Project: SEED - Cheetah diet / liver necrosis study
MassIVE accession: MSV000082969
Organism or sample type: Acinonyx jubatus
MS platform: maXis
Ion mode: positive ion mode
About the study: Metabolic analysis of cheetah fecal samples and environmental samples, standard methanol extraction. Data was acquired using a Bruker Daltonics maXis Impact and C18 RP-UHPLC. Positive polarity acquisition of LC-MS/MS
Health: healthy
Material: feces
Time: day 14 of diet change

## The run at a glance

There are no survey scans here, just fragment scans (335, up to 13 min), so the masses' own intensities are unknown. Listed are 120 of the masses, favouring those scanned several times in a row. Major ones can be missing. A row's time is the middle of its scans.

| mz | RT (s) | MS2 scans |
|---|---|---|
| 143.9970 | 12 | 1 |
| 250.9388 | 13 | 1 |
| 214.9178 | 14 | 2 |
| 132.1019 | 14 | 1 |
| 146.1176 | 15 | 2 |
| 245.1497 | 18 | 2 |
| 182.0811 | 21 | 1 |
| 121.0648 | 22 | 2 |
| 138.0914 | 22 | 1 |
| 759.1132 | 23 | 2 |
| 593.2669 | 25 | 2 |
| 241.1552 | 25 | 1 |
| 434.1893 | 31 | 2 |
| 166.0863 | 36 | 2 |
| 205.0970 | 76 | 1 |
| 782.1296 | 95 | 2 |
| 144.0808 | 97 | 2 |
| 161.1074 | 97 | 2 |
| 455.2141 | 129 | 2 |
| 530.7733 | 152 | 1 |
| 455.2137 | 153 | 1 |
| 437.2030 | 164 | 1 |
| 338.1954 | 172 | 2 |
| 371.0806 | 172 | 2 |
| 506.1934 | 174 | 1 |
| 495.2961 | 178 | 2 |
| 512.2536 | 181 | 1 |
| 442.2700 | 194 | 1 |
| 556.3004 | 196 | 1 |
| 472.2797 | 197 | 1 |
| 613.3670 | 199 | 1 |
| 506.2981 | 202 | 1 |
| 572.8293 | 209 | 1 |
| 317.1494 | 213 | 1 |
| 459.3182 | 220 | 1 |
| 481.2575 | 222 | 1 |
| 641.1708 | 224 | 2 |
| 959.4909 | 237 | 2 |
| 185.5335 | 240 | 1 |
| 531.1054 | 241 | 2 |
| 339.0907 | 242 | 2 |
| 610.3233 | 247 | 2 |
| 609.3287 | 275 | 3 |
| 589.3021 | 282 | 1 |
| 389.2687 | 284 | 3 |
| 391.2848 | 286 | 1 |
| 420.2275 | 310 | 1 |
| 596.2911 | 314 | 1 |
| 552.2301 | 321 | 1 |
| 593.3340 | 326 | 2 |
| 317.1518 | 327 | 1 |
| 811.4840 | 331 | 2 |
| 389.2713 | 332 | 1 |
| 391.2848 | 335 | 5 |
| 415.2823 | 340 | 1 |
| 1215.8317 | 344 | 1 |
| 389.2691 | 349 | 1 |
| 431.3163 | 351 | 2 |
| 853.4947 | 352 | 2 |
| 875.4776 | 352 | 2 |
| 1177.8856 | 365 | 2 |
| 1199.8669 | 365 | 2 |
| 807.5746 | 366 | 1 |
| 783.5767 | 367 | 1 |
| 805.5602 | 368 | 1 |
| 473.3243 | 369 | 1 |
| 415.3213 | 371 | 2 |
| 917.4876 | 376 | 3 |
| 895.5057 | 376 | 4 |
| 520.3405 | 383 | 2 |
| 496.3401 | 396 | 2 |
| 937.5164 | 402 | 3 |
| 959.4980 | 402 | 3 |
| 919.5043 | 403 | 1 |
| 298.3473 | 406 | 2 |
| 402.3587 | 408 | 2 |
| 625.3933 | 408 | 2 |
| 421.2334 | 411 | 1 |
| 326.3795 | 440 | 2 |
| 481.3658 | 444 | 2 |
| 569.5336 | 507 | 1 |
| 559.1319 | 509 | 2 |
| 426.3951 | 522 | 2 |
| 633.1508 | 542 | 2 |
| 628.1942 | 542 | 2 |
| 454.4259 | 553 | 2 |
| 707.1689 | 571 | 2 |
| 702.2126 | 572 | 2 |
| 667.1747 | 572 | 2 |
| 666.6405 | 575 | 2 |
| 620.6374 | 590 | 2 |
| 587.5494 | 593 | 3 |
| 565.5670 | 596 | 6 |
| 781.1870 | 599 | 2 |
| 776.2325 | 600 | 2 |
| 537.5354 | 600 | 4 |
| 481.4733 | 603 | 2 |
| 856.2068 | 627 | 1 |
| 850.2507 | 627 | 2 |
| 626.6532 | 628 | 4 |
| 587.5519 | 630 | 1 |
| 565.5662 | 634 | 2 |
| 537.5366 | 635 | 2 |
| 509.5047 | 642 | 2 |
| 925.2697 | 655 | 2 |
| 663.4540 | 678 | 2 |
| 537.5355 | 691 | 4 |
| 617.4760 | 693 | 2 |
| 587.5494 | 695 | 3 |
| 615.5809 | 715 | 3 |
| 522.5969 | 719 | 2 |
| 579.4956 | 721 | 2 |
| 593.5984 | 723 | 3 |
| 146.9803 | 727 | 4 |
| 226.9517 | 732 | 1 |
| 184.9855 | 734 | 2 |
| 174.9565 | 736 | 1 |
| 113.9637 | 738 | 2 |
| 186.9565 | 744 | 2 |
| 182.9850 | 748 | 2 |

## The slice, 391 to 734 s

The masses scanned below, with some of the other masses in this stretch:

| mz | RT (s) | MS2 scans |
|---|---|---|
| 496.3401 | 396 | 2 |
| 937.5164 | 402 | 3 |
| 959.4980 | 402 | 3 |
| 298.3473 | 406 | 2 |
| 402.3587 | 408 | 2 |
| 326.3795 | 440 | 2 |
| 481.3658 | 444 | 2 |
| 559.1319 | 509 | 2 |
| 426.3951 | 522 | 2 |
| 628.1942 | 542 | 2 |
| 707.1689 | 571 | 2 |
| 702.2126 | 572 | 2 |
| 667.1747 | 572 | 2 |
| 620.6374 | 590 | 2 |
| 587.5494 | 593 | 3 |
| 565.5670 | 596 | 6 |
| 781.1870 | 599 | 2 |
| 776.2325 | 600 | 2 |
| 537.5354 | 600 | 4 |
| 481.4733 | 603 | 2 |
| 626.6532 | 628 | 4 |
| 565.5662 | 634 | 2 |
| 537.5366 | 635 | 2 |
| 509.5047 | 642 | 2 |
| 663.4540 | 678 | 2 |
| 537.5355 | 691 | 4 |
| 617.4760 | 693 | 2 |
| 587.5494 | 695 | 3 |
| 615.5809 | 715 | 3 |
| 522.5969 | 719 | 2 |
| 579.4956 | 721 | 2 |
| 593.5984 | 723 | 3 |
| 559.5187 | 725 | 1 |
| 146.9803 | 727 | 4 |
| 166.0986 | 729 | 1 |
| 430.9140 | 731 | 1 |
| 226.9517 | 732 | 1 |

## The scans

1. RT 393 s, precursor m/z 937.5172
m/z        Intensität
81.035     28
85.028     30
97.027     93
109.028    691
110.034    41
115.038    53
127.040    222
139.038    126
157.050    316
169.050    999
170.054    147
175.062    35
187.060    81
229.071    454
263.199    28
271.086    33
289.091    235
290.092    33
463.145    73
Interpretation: Composition C49H77O17+; not identified further.
Annotated peaks: 463.145 = C19H27O13+; 289.091 = C12H17O8+; 229.071 = C10H13O6+; 187.060 = C8H11O5+; 169.050 = C8H9O4+; 157.050 = C7H9O4+; 139.038 = C7H7O3+; 127.040 = C6H7O3+; 109.028 = C6H5O2+

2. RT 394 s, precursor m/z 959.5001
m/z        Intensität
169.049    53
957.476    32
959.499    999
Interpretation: Likely formula C49H76O17 ([M+Na]+, ion C49H76NaO17+). Another ion of the same compound would help confirm this.
Annotated peaks: 959.499 = C49H76NaO17+ (precursor); 169.049 = C8H9O4+

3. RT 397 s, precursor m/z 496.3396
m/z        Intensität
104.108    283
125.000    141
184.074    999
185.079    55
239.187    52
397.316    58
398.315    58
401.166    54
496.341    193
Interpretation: lysophosphatidylcholine; LPC 16:0; C24H50NO7P; [M+H]+.
Annotated peaks: 496.341 = C24H51NO7P+ (precursor); 184.074 = C5H15NO4P+; 125.000 = C2H6O4P+; 104.108 = C5H14NO+

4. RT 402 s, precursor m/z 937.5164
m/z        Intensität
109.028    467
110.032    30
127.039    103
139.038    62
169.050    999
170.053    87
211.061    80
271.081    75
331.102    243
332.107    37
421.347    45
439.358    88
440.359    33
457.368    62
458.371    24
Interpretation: Elutes with scan 2, and together they fit one molecule, C49H76O17, as [M+Na]+ there and [M+H]+ here. The ion is then C49H77O17+.
Annotated peaks: 457.368 = C30H49O3+; 439.358 = C30H47O2+; 421.347 = C30H45O+; 331.102 = C14H19O9+; 271.081 = C12H15O7+; 211.061 = C10H11O5+; 169.050 = C8H9O4+; 139.038 = C7H7O3+; 127.039 = C6H7O3+; 109.028 = C6H5O2+

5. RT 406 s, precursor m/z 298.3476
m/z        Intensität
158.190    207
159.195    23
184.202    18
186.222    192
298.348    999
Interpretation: Composition C20H44N+; not identified further.
Annotated peaks: 298.348 = C20H44N+ (precursor); 186.222 = C12H28N+ (loss of C8H16); 158.190 = C10H24N+ (loss of C10H20)

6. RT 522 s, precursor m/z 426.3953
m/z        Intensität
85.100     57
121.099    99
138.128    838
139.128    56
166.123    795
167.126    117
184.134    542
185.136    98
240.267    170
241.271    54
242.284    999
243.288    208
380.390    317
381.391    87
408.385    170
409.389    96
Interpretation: Likely formula C26H51NO3 ([M+H]+, ion C26H52NO3+).
Structure candidates for C26H51NO3 [M+H]+, most likely first: CCCCCCCCCCCCCCCCNC(=O)CCCCCCCCC(=O)O (in silico) 18%; other 82%
Annotated peaks: 380.390 = C25H50NO+ (loss of CH2O2); 242.284 = C16H36N+ (loss of C10H16O3); 184.134 = C10H18NO2+; 166.123 = C10H16NO+; 138.128 = C9H16N+

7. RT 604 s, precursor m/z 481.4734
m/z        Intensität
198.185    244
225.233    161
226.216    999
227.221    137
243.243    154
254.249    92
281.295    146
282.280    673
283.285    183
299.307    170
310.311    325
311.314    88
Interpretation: Likely formula C30H60N2O2 ([M+H]+, ion C30H61N2O2+).
Structure candidates for C30H60N2O2 [M+H]+, most likely first: CCCCCCCCCCCCCCCC(=O)NCCNC(=O)CCCCCCCCCCC (in silico) 18%; other 82%
Annotated peaks: 310.311 = C20H40NO+ (loss of C10H21NO); 281.295 = C18H37N2+; 243.243 = C14H31N2O+; 226.216 = C14H28NO+; 225.233 = C14H29N2+; 198.185 = C12H24NO+

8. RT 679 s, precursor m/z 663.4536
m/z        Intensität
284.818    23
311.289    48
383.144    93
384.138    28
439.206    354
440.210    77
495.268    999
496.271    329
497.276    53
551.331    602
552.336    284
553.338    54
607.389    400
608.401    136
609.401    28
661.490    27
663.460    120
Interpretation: [M+H]+ of Tris(2,4-di-tert-butylphenyl)phosphate (C42H63O4P); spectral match. CC(C)(C)c1ccc(OP(=O)(Oc2ccc(C(C)(C)C)cc2C(C)(C)C)Oc2ccc(C(C)(C)C)cc2C(C)(C)C)c(C(C)(C)C)c1 Stereochemistry is not determined.
Annotated peaks: 663.460 = C42H64O4P+ (precursor); 608.401 = C38H57O4P+•; 551.331 = C34H48O4P+ (loss of C8H16)

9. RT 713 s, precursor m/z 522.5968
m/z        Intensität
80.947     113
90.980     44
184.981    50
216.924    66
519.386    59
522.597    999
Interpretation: Tentative composition C36H76N+.

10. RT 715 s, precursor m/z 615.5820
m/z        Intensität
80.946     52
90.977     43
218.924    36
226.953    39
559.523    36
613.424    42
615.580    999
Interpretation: Likely inorganic or metal-containing ion.

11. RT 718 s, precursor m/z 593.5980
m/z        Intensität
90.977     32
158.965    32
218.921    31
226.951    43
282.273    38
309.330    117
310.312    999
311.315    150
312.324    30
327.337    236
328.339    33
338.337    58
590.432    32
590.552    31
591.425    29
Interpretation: Tentative composition C38H77N2O2+. This spectrum alone may not be enough to confirm it.

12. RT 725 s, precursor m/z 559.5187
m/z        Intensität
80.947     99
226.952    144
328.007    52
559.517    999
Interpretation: Likely inorganic or metal-containing ion. A better scan would help confirm this.

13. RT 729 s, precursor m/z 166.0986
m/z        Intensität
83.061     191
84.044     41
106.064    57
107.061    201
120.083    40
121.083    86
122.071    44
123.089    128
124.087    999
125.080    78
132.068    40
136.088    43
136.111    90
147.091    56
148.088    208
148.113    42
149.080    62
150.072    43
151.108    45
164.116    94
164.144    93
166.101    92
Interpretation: Neutral losses: H2O to 148.088, C2H2O to 124.087. Small ions: 107.061 C6H7N2+, 83.061 C4H7N2+.

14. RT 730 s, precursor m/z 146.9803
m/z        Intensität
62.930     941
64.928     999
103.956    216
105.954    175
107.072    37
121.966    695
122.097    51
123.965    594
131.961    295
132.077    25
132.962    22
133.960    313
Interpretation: Likely inorganic or metal-containing ion.

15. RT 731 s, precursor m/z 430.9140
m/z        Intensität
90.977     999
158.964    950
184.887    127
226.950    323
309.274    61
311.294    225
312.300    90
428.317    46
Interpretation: Likely salt cluster ion.

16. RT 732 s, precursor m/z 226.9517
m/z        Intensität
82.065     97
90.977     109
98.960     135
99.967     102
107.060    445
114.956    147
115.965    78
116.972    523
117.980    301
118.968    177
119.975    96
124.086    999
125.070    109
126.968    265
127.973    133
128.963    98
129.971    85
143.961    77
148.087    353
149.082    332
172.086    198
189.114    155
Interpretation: Likely salt cluster ion. A better scan would help confirm this.

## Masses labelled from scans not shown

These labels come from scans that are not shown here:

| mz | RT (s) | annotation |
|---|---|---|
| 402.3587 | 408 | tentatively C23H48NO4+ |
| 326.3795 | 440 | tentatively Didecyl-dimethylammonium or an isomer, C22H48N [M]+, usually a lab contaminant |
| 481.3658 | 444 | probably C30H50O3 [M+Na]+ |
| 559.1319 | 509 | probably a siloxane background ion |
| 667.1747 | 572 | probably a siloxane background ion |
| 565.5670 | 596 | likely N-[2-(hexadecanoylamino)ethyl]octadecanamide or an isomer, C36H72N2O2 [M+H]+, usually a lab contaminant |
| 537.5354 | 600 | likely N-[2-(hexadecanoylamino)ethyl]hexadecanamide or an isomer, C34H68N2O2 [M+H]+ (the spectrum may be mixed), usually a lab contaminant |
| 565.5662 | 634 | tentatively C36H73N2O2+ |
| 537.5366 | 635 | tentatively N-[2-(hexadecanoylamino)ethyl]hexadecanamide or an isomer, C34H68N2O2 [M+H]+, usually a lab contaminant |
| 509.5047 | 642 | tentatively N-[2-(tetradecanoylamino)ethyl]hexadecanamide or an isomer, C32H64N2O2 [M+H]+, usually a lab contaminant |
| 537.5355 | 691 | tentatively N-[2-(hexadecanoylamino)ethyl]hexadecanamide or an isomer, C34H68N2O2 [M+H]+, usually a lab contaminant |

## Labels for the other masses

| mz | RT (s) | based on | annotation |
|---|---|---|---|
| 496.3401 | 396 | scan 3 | LPC 16:0, C24H50NO7P [M+H]+ |
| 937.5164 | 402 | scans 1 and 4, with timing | probably [M+H]+ of the molecule that gives 959.4980 (C49H76O17) |
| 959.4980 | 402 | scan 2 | probably C49H76O17 [M+Na]+ |
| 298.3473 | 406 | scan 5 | C20H44N+ |
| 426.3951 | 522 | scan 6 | probably C26H51NO3 [M+H]+ |
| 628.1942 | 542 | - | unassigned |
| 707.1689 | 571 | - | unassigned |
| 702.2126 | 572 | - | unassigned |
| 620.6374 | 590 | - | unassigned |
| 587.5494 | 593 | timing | probably [M+Na]+ of the molecule that gives 565.5670 (likely N-[2-(hexadecanoylamino)ethyl]octadecanamide or an isomer), usually a lab contaminant |
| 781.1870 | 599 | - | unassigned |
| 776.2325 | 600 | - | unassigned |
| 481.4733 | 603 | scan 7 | probably C30H60N2O2 [M+H]+ |
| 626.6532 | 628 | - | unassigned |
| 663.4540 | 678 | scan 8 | putatively Tris(2,4-di-tert-butylphenyl)phosphate, C42H63O4P [M+H]+, usually a lab contaminant |
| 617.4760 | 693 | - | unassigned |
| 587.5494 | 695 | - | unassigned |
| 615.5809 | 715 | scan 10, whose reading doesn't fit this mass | unassigned |
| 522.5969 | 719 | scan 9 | tentatively C36H76N+ |
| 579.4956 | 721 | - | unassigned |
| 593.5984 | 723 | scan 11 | tentatively C38H77N2O2+ |
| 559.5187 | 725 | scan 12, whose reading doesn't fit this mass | unassigned |
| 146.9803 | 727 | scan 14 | probably an inorganic or metal-containing ion |
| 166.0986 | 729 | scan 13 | unassigned |
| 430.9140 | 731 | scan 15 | probably a salt cluster ion |
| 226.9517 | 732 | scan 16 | probably a salt cluster ion |

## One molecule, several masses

- At 402 s, 2 masses probably come from one molecule, C49H76O17: 959.4980 [M+Na]+ and 937.5164 [M+H]+.
- At 596 s, 2 masses probably come from one molecule, likely N-[2-(hexadecanoylamino)ethyl]octadecanamide or an isomer (C36H72N2O2), usually a lab contaminant: 565.5670 [M+H]+ and 587.5494 [M+Na]+.